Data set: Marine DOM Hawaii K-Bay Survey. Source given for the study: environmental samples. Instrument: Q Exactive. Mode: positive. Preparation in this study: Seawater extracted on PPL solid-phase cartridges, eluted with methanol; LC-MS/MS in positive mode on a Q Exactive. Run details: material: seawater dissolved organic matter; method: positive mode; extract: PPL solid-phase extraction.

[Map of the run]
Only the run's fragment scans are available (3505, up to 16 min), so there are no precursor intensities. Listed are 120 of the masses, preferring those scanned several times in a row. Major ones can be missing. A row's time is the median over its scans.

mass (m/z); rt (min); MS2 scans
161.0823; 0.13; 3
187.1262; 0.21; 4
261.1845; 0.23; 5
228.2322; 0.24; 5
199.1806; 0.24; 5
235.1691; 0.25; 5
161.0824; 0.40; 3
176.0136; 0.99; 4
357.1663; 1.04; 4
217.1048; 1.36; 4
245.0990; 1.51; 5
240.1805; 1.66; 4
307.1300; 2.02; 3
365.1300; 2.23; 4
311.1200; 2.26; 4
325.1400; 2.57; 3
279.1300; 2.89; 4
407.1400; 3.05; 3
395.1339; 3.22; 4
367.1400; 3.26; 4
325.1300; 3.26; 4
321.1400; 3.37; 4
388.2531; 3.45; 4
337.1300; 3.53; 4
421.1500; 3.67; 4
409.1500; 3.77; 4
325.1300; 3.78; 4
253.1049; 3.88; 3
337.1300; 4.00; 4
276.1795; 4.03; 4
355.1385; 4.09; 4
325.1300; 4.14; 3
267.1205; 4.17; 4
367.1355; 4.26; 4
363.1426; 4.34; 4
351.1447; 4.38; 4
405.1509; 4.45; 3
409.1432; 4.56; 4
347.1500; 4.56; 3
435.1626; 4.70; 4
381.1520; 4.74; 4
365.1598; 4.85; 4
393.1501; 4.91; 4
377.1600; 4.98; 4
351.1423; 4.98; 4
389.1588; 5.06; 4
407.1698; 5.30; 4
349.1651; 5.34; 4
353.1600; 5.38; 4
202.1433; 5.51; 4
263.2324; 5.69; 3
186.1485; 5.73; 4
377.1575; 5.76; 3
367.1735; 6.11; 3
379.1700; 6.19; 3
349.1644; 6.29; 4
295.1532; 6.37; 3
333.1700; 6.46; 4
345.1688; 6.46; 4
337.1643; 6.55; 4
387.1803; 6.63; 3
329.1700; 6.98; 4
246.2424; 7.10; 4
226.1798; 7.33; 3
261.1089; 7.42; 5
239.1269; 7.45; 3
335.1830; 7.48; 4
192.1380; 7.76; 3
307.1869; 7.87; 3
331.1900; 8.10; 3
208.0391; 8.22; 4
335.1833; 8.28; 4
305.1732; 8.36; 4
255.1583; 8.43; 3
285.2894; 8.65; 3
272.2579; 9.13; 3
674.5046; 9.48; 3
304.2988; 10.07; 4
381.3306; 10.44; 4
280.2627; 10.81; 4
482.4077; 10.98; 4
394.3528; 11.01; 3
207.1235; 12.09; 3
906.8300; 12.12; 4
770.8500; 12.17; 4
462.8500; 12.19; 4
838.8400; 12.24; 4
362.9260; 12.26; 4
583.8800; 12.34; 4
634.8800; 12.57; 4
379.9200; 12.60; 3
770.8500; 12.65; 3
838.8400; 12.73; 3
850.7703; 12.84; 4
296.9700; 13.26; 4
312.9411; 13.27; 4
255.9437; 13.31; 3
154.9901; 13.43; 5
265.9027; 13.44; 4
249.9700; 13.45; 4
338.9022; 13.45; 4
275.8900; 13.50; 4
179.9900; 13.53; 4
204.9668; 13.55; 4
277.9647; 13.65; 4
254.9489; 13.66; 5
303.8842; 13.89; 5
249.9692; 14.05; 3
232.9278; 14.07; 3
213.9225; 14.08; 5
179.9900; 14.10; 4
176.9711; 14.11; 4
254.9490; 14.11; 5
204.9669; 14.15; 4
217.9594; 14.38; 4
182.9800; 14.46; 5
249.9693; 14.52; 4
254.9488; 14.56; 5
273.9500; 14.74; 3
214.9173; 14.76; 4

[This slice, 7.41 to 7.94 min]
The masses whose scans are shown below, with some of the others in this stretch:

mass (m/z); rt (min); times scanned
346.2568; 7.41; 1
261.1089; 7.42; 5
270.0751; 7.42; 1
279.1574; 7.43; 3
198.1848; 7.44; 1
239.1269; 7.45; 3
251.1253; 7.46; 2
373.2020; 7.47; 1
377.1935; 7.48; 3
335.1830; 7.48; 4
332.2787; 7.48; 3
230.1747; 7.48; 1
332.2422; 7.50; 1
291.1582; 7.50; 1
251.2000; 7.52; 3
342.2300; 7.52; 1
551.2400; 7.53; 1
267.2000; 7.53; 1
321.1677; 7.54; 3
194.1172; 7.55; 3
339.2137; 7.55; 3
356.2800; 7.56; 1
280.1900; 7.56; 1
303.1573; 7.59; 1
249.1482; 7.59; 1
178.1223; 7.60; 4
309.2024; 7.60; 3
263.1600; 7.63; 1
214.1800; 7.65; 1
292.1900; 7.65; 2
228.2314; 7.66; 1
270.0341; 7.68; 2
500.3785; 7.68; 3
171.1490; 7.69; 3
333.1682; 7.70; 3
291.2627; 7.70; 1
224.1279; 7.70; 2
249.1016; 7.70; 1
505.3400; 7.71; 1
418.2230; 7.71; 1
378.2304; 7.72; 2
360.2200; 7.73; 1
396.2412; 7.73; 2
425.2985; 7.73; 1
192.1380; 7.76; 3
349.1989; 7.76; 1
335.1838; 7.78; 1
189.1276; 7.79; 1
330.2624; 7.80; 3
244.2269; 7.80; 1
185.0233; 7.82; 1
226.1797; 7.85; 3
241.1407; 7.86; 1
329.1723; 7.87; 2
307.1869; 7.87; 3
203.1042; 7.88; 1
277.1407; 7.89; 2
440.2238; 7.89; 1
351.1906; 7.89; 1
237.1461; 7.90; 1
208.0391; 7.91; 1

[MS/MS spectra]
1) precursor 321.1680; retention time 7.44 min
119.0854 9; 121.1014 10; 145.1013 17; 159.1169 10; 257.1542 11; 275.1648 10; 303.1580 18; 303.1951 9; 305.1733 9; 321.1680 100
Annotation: Ion formula probably C18H25O5+. Confidence 0.84.
Peaks: 119.0854 = C9H11+; 121.1014 = C9H13+; 145.1013 = C11H13+; 159.1169 = C12H15+; 257.1542 = C17H21O2+ (CH2O2 + H2O lost); 275.1648 = C17H23O3+ (CH2O2 lost); 303.1580 = C18H23O4+ (H2O lost); 321.1680 = precursor

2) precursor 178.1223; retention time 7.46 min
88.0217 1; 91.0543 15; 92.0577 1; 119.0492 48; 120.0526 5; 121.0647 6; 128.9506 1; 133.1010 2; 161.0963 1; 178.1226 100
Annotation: The ion is C11H16NO+. Confidence 1.00.
Peaks: 91.0543 = C7H7+ (C4H9NO lost); 119.0492 = C8H7O+ (C3H9N lost); 121.0647 = C8H9O+ (C3H7N lost); 178.1226 = precursor

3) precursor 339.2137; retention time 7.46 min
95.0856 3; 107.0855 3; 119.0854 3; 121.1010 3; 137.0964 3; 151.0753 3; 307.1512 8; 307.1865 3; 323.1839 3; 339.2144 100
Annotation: Losses from the precursor: CH4O to 307.1865. Small ions: 121.1010 C9H13+, 119.0854 C9H11+, 107.0855 C8H11+, 95.0856 C7H11+.

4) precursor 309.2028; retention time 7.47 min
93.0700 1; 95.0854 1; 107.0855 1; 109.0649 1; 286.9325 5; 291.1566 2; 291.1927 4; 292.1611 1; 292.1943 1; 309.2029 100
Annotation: Losses from the precursor: H2O to 291.1927. Small ions: 107.0855 C8H11+, 95.0854 C7H11+, 93.0700 C7H9+.

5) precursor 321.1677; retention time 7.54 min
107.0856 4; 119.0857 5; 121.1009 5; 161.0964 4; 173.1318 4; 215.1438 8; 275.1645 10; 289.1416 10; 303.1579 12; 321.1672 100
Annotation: Ion formula probably C18H25O5+. Confidence 0.61.
Peaks: 107.0856 = C8H11+; 119.0857 = C9H11+; 121.1009 = C9H13+; 161.0964 = C11H13O+; 173.1318 = C13H17+; 215.1438 = C15H19O+; 275.1645 = C17H23O3+ (CH2O2 lost); 289.1416 = C17H21O4+ (CH4O lost); 303.1579 = C18H23O4+ (H2O lost); 321.1672 = precursor

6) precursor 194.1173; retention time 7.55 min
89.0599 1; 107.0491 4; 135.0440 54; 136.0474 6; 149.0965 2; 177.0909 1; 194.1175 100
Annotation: The ion is C11H16NO2+. Confidence 0.99.
Peaks: 107.0491 = C7H7O+ (C4H9NO lost); 135.0440 = C8H7O2+ (C3H9N lost); 194.1175 = precursor

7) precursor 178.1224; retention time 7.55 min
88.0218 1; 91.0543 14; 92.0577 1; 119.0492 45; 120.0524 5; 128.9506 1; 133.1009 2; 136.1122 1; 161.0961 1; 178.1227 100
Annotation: The ion is C11H16NO+. Confidence 1.00.
Peaks: 91.0543 = C7H7+ (C4H9NO lost); 119.0492 = C8H7O+ (C3H9N lost); 133.1009 = C10H13+ (CH3NO lost); 178.1227 = precursor

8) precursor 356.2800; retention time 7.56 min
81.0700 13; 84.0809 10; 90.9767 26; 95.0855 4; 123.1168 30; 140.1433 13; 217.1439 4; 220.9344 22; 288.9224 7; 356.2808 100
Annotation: Ion C20H38NO4+, likely [M+H]+ of C20H37NO4; structure open. A better scan would help confirm this. Confidence 0.89.
Peaks: 81.0700 = C6H9+; 84.0809 = C5H10N+; 95.0855 = C7H11+; 123.1168 = C9H15+; 140.1433 = C9H18N+; 217.1439 = C11H21O4+; 356.2808 = precursor

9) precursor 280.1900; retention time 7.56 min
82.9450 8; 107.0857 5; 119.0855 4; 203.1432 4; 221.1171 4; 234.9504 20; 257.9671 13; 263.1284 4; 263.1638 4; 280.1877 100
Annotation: Losses from the precursor: NH3 to 263.1638, C3H9N to 221.1171. Small ions: 119.0855 C9H11+, 107.0857 C8H11+.

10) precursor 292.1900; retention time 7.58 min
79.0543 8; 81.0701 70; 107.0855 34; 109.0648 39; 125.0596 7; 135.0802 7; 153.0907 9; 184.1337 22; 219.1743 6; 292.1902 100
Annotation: Ion formula probably C17H26NO3+. Confidence 0.79.
Peaks: 79.0543 = C6H7+; 81.0701 = C6H9+; 107.0855 = C8H11+; 109.0648 = C7H9O+; 125.0596 = C7H9O2+; 135.0802 = C9H11O+; 153.0907 = C9H13O2+; 184.1337 = C10H18NO2+; 219.1743 = C15H23O+ (C2H3NO2 lost); 292.1902 = precursor

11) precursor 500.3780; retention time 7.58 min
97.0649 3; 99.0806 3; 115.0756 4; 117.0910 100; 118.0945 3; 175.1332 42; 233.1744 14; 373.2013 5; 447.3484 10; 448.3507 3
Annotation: Likely PPG (8), CC(O)COC(C)COC(C)COC(C)COC(C)COC(C)COC(C)COC(C)CO (C24H50O9, [M+NH4]+). Confidence 0.76. Likely class: Organooxygen compounds.
Peaks: 115.0756 = C6H11O2+; 117.0910 = C6H13O2+; 175.1332 = C9H19O3+; 233.1744 = C12H25O4+
Chance of each structure for C24H50O9 [M+NH4]+: PPG (8), CC(O)COC(C)COC(C)COC(C)COC(C)COC(C)COC(C)COC(C)CO, p=0.76; OCCCOCCCOCCCOCCCOCCCOCCCOCCCOCCCO, p=0.05; CC(O)COC(C)COC(C)COC(C)COCC(C)OCC(C)OCC(C)OCC(C)O, p=0.04; not listed, p=0.15

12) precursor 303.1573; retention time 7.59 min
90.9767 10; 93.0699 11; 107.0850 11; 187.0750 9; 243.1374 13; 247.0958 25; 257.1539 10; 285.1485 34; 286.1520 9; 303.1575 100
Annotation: Ion formula probably C18H23O4+. A better scan would help confirm this. Confidence 0.73.
Peaks: 93.0699 = C7H9+; 107.0850 = C8H11+; 187.0750 = C12H11O2+; 243.1374 = C16H19O2+ (C2H4O2 lost); 247.0958 = C14H15O4+ (C4H8 lost); 257.1539 = C17H21O2+ (CH2O2 lost); 285.1485 = C18H21O3+ (H2O lost); 303.1575 = precursor

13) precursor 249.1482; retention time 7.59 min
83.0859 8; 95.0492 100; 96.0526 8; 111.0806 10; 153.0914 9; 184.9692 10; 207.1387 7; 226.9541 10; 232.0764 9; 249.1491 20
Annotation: Ion C15H21O3+, likely [M+H]+ of C15H20O3; structure open. Confidence 0.76.
Peaks: 83.0859 = C6H11+; 95.0492 = C6H7O+; 111.0806 = C7H11O+; 153.0914 = C9H13O2+ (C6H8O lost); 207.1387 = C13H19O2+ (C2H2O lost); 249.1491 = precursor

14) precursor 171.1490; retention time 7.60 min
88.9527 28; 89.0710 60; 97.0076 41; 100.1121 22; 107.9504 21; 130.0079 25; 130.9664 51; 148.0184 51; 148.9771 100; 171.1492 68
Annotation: Ion C9H19N2O+, likely [M+H]+ of C9H18N2O; structure open. Some main peaks are unassigned, so the spectrum may be mixed.

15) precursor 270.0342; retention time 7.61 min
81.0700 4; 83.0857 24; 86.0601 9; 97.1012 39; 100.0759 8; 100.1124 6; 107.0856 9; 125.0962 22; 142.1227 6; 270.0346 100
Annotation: Ranked ion formulas (unconfirmed): C12H13ClNO2S+, score 0.45.

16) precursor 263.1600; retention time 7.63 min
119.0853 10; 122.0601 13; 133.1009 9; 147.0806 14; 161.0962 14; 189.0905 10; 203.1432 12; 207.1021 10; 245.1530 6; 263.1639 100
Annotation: Ranked ion formulas (unconfirmed): C11H23N2O5+, score 0.11.

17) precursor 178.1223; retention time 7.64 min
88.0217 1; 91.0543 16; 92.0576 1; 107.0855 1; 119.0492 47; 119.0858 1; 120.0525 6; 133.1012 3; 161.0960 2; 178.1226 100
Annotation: The ion is C11H16NO+. Confidence 1.00.
Peaks: 91.0543 = C7H7+ (C4H9NO lost); 119.0492 = C8H7O+ (C3H9N lost); 133.1012 = C10H13+ (CH3NO lost); 161.0960 = C11H13O+ (NH3 lost); 178.1226 = precursor

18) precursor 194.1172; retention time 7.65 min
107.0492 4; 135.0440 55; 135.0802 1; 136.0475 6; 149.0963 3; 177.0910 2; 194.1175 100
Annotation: The ion is C11H16NO2+. Confidence 0.99.
Peaks: 107.0492 = C7H7O+ (C4H9NO lost); 135.0440 = C8H7O2+ (C3H9N lost); 149.0963 = C10H13O+ (CH3NO lost); 177.0910 = C11H13O2+ (NH3 lost); 194.1175 = precursor

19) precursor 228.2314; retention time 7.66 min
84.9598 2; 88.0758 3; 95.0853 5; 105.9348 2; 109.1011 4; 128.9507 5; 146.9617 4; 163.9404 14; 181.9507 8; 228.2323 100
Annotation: Ion formula probably C14H30NO+. A better scan would help confirm this.

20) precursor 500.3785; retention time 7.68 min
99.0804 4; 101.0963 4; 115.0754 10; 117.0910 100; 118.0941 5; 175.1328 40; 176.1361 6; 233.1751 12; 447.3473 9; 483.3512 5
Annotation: Likely PPG (8), CC(O)COC(C)COC(C)COC(C)COC(C)COC(C)COC(C)COC(C)CO (C24H50O9, [M+NH4]+). Confidence 0.76. Likely class: Organooxygen compounds.
Peaks: 99.0804 = C6H11O+; 115.0754 = C6H11O2+; 117.0910 = C6H13O2+; 175.1328 = C9H19O3+; 233.1751 = C12H25O4+; 483.3512 = C24H51O9+ (NH3 lost)
Chance of each structure for C24H50O9 [M+NH4]+: PPG (8), CC(O)COC(C)COC(C)COC(C)COC(C)COC(C)COC(C)COC(C)CO, p=0.76; OCCCOCCCOCCCOCCCOCCCOCCCOCCCOCCCO, p=0.05; CC(O)COC(C)COC(C)COC(C)COCC(C)OCC(C)OCC(C)OCC(C)O, p=0.04; not listed, p=0.15

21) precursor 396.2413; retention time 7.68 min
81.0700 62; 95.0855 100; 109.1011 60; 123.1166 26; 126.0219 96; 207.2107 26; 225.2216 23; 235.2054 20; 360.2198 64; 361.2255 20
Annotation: Ion C18H38NO6S+, likely [M+H]+ of C18H37NO6S; structure open. Confidence 0.79. Likely class: Fatty Acyls.
Peaks: 81.0700 = C6H9+; 95.0855 = C7H11+; 109.1011 = C8H13+; 123.1166 = C9H15+; 126.0219 = C2H8NO3S+; 207.2107 = C15H27+; 225.2216 = C15H29O+; 235.2054 = C16H27O+; 360.2198 = C18H34NO4S+ (2 H2O lost)
Chance of each structure for C18H37NO6S [M+H]+: O=C(CCCCCCCCC(O)CCCCCCO)NCCS(=O)(=O)O (in silico), p=0.13; CCCCCCCCCC(O)(CO)CCC(C)C(=O)NCCS(=O)(=O)O (in silico), p=0.03; not listed, p=0.84

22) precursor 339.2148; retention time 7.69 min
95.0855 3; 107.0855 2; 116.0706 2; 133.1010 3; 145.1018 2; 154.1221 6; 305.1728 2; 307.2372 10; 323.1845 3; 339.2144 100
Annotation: Small ions: 145.1018 C11H13+, 133.1010 C10H13+, 116.0706 C5H10NO2+, 107.0855 C8H11+, 95.0855 C7H11+.

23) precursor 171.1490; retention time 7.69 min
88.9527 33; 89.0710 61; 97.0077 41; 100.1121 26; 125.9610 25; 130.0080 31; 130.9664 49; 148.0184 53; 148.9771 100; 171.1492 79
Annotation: Ion C9H19N2O+, likely [M+H]+ of C9H18N2O; structure open. Some main peaks are unassigned, so the spectrum may be mixed.

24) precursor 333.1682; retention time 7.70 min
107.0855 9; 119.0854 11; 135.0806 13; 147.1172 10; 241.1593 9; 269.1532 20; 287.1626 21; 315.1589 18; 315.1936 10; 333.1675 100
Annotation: Ion formula probably C19H25O5+. Confidence 0.84.
Peaks: 107.0855 = C8H11+; 119.0854 = C9H11+; 135.0806 = C9H11O+; 147.1172 = C11H15+; 241.1593 = C17H21O+ (C2H4O4 lost); 269.1532 = C18H21O2+ (CH2O2 + H2O lost); 287.1626 = C18H23O3+ (CH2O2 lost); 315.1589 = C19H23O4+ (H2O lost); 333.1675 = precursor

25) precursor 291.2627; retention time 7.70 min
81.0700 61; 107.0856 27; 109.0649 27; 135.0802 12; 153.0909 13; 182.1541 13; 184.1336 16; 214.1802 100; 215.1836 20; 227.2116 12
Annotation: Small ions: 81.0700 C6H9+.

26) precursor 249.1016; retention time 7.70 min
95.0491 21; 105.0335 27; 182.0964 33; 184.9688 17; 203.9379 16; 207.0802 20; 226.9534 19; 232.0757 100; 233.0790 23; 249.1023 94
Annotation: Tentatively 2-cyano-3,3-diphenylprop-2-enamide, N#CC(C(N)=O)=C(c1ccccc1)c1ccccc1 or a related isomer (C16H12N2O, [M+H]+). Confidence 0.51.
Peaks: 95.0491 = C6H7O+; 105.0335 = C7H5O+; 182.0964 = C13H12N+ (C3HNO lost); 207.0802 = C15H11O+ (CH2N2 lost); 232.0757 = C16H10NO+ (NH3 lost); 249.1023 = precursor
Chance of each structure for C16H12N2O [M+H]+: 2-cyano-3,3-diphenylprop-2-enamide, N#CC(C(N)=O)=C(c1ccccc1)c1ccccc1, p=0.35; not listed, p=0.65

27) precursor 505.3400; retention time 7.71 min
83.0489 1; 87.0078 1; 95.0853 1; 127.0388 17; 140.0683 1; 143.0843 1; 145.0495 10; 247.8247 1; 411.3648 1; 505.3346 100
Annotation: Small ions: 95.0853 C7H11+, 87.0078 C3H3O3+.

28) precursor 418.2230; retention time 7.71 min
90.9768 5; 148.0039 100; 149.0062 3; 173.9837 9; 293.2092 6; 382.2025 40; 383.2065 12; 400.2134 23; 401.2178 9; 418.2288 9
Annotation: Elutes with scan 21, and together they fit one molecule, C18H37NO6S, as [M+H]+ there and [M+Na]+ here. The ion is then C18H37NNaO6S+.
Peaks: 173.9837 = C3H5NNaO4S+; 293.2092 = C16H30NaO3+; 400.2134 = C18H35NNaO5S+ (H2O lost)
Chance of each structure for C18H37NO6S [M+Na]+: O=C(CCCCCCCCC(O)CCCCCCO)NCCS(=O)(=O)O (in silico), p=0.06; O=C(CCCCCCCC(O)CCCCCCCO)NCCS(=O)(=O)O (in silico), p=0.05; not listed, p=0.89

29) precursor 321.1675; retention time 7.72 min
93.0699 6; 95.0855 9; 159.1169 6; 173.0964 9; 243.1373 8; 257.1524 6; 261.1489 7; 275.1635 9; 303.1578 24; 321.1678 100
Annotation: Ion C18H25O5+, likely [M+H]+ of C18H24O5; structure open. A better scan would help confirm this. Confidence 0.73.
Peaks: 93.0699 = C7H9+; 95.0855 = C7H11+; 159.1169 = C12H15+; 173.0964 = C12H13O+; 243.1373 = C16H19O2+ (C2H6O3 lost); 257.1524 = C17H21O2+ (CH2O2 + H2O lost); 261.1489 = C16H21O3+ (C2H4O2 lost); 275.1635 = C17H23O3+ (CH2O2 lost); 303.1578 = C18H23O4+ (H2O lost); 321.1678 = precursor

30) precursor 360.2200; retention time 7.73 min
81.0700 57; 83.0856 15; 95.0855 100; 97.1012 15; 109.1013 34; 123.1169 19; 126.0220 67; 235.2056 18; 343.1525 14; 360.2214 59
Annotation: Elutes with scan 21, and together they fit one molecule, C18H37NO6S, as [M+H]+ there and [M+H-2H2O]+ here. So this ion is probably C18H34NO4S+.
Peaks: 81.0700 = C6H9+; 83.0856 = C6H11+; 95.0855 = C7H11+; 97.1012 = C7H13+; 109.1013 = C8H13+; 123.1169 = C9H15+; 126.0220 = C2H8NO3S+; 235.2056 = C16H27O+; 360.2214 = precursor

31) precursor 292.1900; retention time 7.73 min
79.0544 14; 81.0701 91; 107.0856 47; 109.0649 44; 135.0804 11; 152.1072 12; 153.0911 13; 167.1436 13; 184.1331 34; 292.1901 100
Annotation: Ion formula probably C17H26NO3+. Confidence 0.79.
Peaks: 79.0544 = C6H7+; 81.0701 = C6H9+; 107.0856 = C8H11+; 109.0649 = C7H9O+; 135.0804 = C9H11O+; 152.1072 = C9H14NO+; 153.0911 = C9H13O2+; 167.1436 = C11H19O+; 184.1331 = C10H18NO2+; 292.1901 = precursor

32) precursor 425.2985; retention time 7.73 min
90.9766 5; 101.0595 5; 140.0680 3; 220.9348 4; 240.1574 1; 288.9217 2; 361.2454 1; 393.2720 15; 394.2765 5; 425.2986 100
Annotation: Ion formula probably C21H42N2NaO5+. Confidence 0.63.
Peaks: 101.0595 = C5H9O2+; 140.0680 = C5H11NNaO2+; 240.1574 = C11H23NNaO3+; 393.2720 = C20H38N2NaO4+ (CH4O lost); 425.2986 = precursor

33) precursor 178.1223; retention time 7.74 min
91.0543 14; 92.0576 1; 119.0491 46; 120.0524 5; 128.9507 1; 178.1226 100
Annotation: The ion is C11H16NO+. Confidence 1.00.
Peaks: 91.0543 = C7H7+ (C4H9NO lost); 119.0491 = C8H7O+ (C3H9N lost); 178.1226 = precursor

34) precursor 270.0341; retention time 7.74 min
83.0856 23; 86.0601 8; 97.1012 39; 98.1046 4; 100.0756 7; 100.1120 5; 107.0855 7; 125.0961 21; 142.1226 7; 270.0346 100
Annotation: Ranked ion formulas (unconfirmed): C12H13ClNO2S+, score 0.48.

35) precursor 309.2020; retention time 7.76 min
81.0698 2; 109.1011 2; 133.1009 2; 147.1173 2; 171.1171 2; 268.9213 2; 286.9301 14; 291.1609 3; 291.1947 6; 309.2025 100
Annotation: Small ions: 147.1173 C11H15+, 109.1011 C8H13+, 81.0698 C6H9+.

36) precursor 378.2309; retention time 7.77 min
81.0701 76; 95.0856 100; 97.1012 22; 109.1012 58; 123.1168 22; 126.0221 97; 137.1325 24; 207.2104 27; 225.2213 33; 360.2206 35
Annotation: Comes out with scan 21, and together they fit one molecule, C18H37NO6S, as [M+H]+ there and [M+H-H2O]+ here. The ion is then C18H36NO5S+.
Peaks: 81.0701 = C6H9+; 95.0856 = C7H11+; 97.1012 = C7H13+; 109.1012 = C8H13+; 123.1168 = C9H15+; 126.0221 = C2H8NO3S+; 137.1325 = C10H17+; 207.2104 = C15H27+; 225.2213 = C15H29O+; 360.2206 = C18H34NO4S+ (H2O lost)

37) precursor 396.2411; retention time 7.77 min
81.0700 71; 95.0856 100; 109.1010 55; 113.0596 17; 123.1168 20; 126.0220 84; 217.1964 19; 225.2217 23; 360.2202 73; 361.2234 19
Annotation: Ion C18H38NO6S+, likely [M+H]+ of C18H37NO6S; structure open. Confidence 0.78. Likely class: Fatty Acyls.
Peaks: 81.0700 = C6H9+; 95.0856 = C7H11+; 109.1010 = C8H13+; 113.0596 = C6H9O2+; 123.1168 = C9H15+; 126.0220 = C2H8NO3S+; 217.1964 = C16H25+; 225.2217 = C15H29O+; 360.2202 = C18H34NO4S+ (2 H2O lost)
Chance of each structure for C18H37NO6S [M+H]+: O=C(CCCCCCCCC(O)CCCCCCO)NCCS(=O)(=O)O (in silico), p=0.13; CCCCCCCCCC(O)(CO)CCC(C)C(=O)NCCS(=O)(=O)O (in silico), p=0.03; not listed, p=0.84

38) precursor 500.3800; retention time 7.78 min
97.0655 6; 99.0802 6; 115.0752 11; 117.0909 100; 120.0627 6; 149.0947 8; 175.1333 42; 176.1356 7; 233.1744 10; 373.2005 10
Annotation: Likely PPG (8), CC(O)COC(C)COC(C)COC(C)COC(C)COC(C)COC(C)COC(C)CO (C24H50O9, [M+NH4]+). Confidence 0.74. Likely class: Organooxygen compounds.
Peaks: 97.0655 = C6H9O+; 99.0802 = C6H11O+; 115.0752 = C6H11O2+; 117.0909 = C6H13O2+; 175.1333 = C9H19O3+; 233.1744 = C12H25O4+
Chance of each structure for C24H50O9 [M+NH4]+: PPG (8), CC(O)COC(C)COC(C)COC(C)COC(C)COC(C)COC(C)COC(C)CO, p=0.74; OCCCOCCCOCCCOCCCOCCCOCCCOCCCOCCCO, p=0.05; CC(O)COC(C)COC(C)COC(C)COCC(C)OCC(C)OCC(C)OCC(C)O, p=0.04; not listed, p=0.17

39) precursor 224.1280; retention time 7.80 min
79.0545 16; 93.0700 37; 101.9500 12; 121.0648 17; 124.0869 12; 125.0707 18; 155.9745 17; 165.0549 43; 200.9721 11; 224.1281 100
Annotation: The ion is C12H18NO3+. Confidence 0.99.
Peaks: 79.0545 = C6H7+; 93.0700 = C7H9+; 121.0648 = C8H9O+; 165.0549 = C9H9O3+ (C3H9N lost); 224.1281 = precursor

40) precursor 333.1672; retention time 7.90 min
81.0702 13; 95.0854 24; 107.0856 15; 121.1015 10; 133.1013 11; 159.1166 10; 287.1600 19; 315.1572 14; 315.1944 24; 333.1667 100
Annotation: Losses from the precursor: H2O to 315.1572. Small ions: 159.1166 C12H15+, 133.1013 C10H13+, 121.1015 C9H13+, 107.0856 C8H11+, 95.0854 C7H11+, 81.0702 C6H9+.

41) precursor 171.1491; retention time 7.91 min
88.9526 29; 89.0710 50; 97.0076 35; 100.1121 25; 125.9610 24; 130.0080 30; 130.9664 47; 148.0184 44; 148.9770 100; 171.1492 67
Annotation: Ion C9H19N2O+, likely [M+H]+ of C9H18N2O; structure open. Some main peaks are unassigned, so the spectrum may be mixed.

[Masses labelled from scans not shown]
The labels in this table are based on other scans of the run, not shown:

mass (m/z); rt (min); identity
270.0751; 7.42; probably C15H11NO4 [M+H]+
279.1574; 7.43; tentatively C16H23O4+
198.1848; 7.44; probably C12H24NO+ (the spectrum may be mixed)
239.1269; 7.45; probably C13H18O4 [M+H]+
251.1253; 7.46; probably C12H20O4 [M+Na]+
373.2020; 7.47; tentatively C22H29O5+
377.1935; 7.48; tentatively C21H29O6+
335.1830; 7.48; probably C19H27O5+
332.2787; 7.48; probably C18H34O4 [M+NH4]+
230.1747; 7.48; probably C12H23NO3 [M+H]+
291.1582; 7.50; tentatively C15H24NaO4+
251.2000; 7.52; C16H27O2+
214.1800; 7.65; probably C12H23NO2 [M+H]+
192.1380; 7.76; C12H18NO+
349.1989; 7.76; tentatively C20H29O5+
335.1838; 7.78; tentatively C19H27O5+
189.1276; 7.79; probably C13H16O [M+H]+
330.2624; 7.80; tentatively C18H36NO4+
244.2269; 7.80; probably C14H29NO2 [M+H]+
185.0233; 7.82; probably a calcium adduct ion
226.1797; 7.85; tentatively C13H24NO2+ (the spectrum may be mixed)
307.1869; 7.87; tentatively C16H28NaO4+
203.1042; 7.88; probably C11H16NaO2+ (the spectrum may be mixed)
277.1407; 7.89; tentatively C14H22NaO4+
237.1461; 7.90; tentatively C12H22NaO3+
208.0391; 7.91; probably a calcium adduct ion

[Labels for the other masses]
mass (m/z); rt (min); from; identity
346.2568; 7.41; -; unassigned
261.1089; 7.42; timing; probably [M+Na]+ of the molecule that gives 239.1269 (C13H18O4)
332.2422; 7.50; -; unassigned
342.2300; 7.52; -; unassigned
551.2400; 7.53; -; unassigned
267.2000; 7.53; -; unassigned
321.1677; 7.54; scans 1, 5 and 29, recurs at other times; probably C18H24O5 [M+H]+ (perhaps background, or a peak's tail)
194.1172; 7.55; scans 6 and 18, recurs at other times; C11H16NO2+ (perhaps background, or a peak's tail)
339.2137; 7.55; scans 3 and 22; unassigned
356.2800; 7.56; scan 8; probably C20H37NO4 [M+H]+
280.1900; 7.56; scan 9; unassigned
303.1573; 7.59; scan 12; tentatively C18H23O4+
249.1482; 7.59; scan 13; probably C15H20O3 [M+H]+
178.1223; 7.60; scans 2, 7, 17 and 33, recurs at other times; C11H16NO+ (perhaps background, or a peak's tail)
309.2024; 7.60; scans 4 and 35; unassigned
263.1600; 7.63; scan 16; unassigned
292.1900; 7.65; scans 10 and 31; tentatively C17H26NO3+
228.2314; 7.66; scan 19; tentatively C14H30NO+
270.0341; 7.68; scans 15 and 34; unassigned
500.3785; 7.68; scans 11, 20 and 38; likely PPG (8), C24H50O9 [M+NH4]+, usually a lab contaminant
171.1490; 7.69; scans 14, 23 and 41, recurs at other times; probably C9H18N2O [M+H]+ (the spectrum may be mixed) (perhaps background, or a peak's tail)
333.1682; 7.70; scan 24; tentatively C19H25O5+
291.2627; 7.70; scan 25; unassigned
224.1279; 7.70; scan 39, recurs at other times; C12H18NO3+ (perhaps background, or a peak's tail)
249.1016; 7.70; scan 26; tentatively 2-cyano-3,3-diphenylprop-2-enamide or an isomer, C16H12N2O [M+H]+
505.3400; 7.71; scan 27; unassigned
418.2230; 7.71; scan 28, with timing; probably [M+Na]+ of the molecule that gives 396.2412 (C18H37NO6S)
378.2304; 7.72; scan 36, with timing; probably [M+H-H2O]+ of the molecule that gives 396.2412 (C18H37NO6S)
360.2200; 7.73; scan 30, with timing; probably [M+H-2H2O]+ of the molecule that gives 396.2412 (C18H37NO6S)
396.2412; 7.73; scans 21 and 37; probably C18H37NO6S [M+H]+
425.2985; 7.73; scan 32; tentatively C21H42N2NaO5+
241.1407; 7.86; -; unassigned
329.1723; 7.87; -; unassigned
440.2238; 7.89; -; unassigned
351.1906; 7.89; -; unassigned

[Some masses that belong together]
- At 7.45 min, 2 masses probably come from one molecule, C13H18O4: 239.1269 [M+H]+ and 261.1089 [M+Na]+.
- At 7.73 min, 4 masses probably come from one molecule, C18H37NO6S: 396.2412 [M+H]+, 418.2230 [M+Na]+, 378.2304 [M+H-H2O]+ and 360.2200 [M+H-2H2O]+.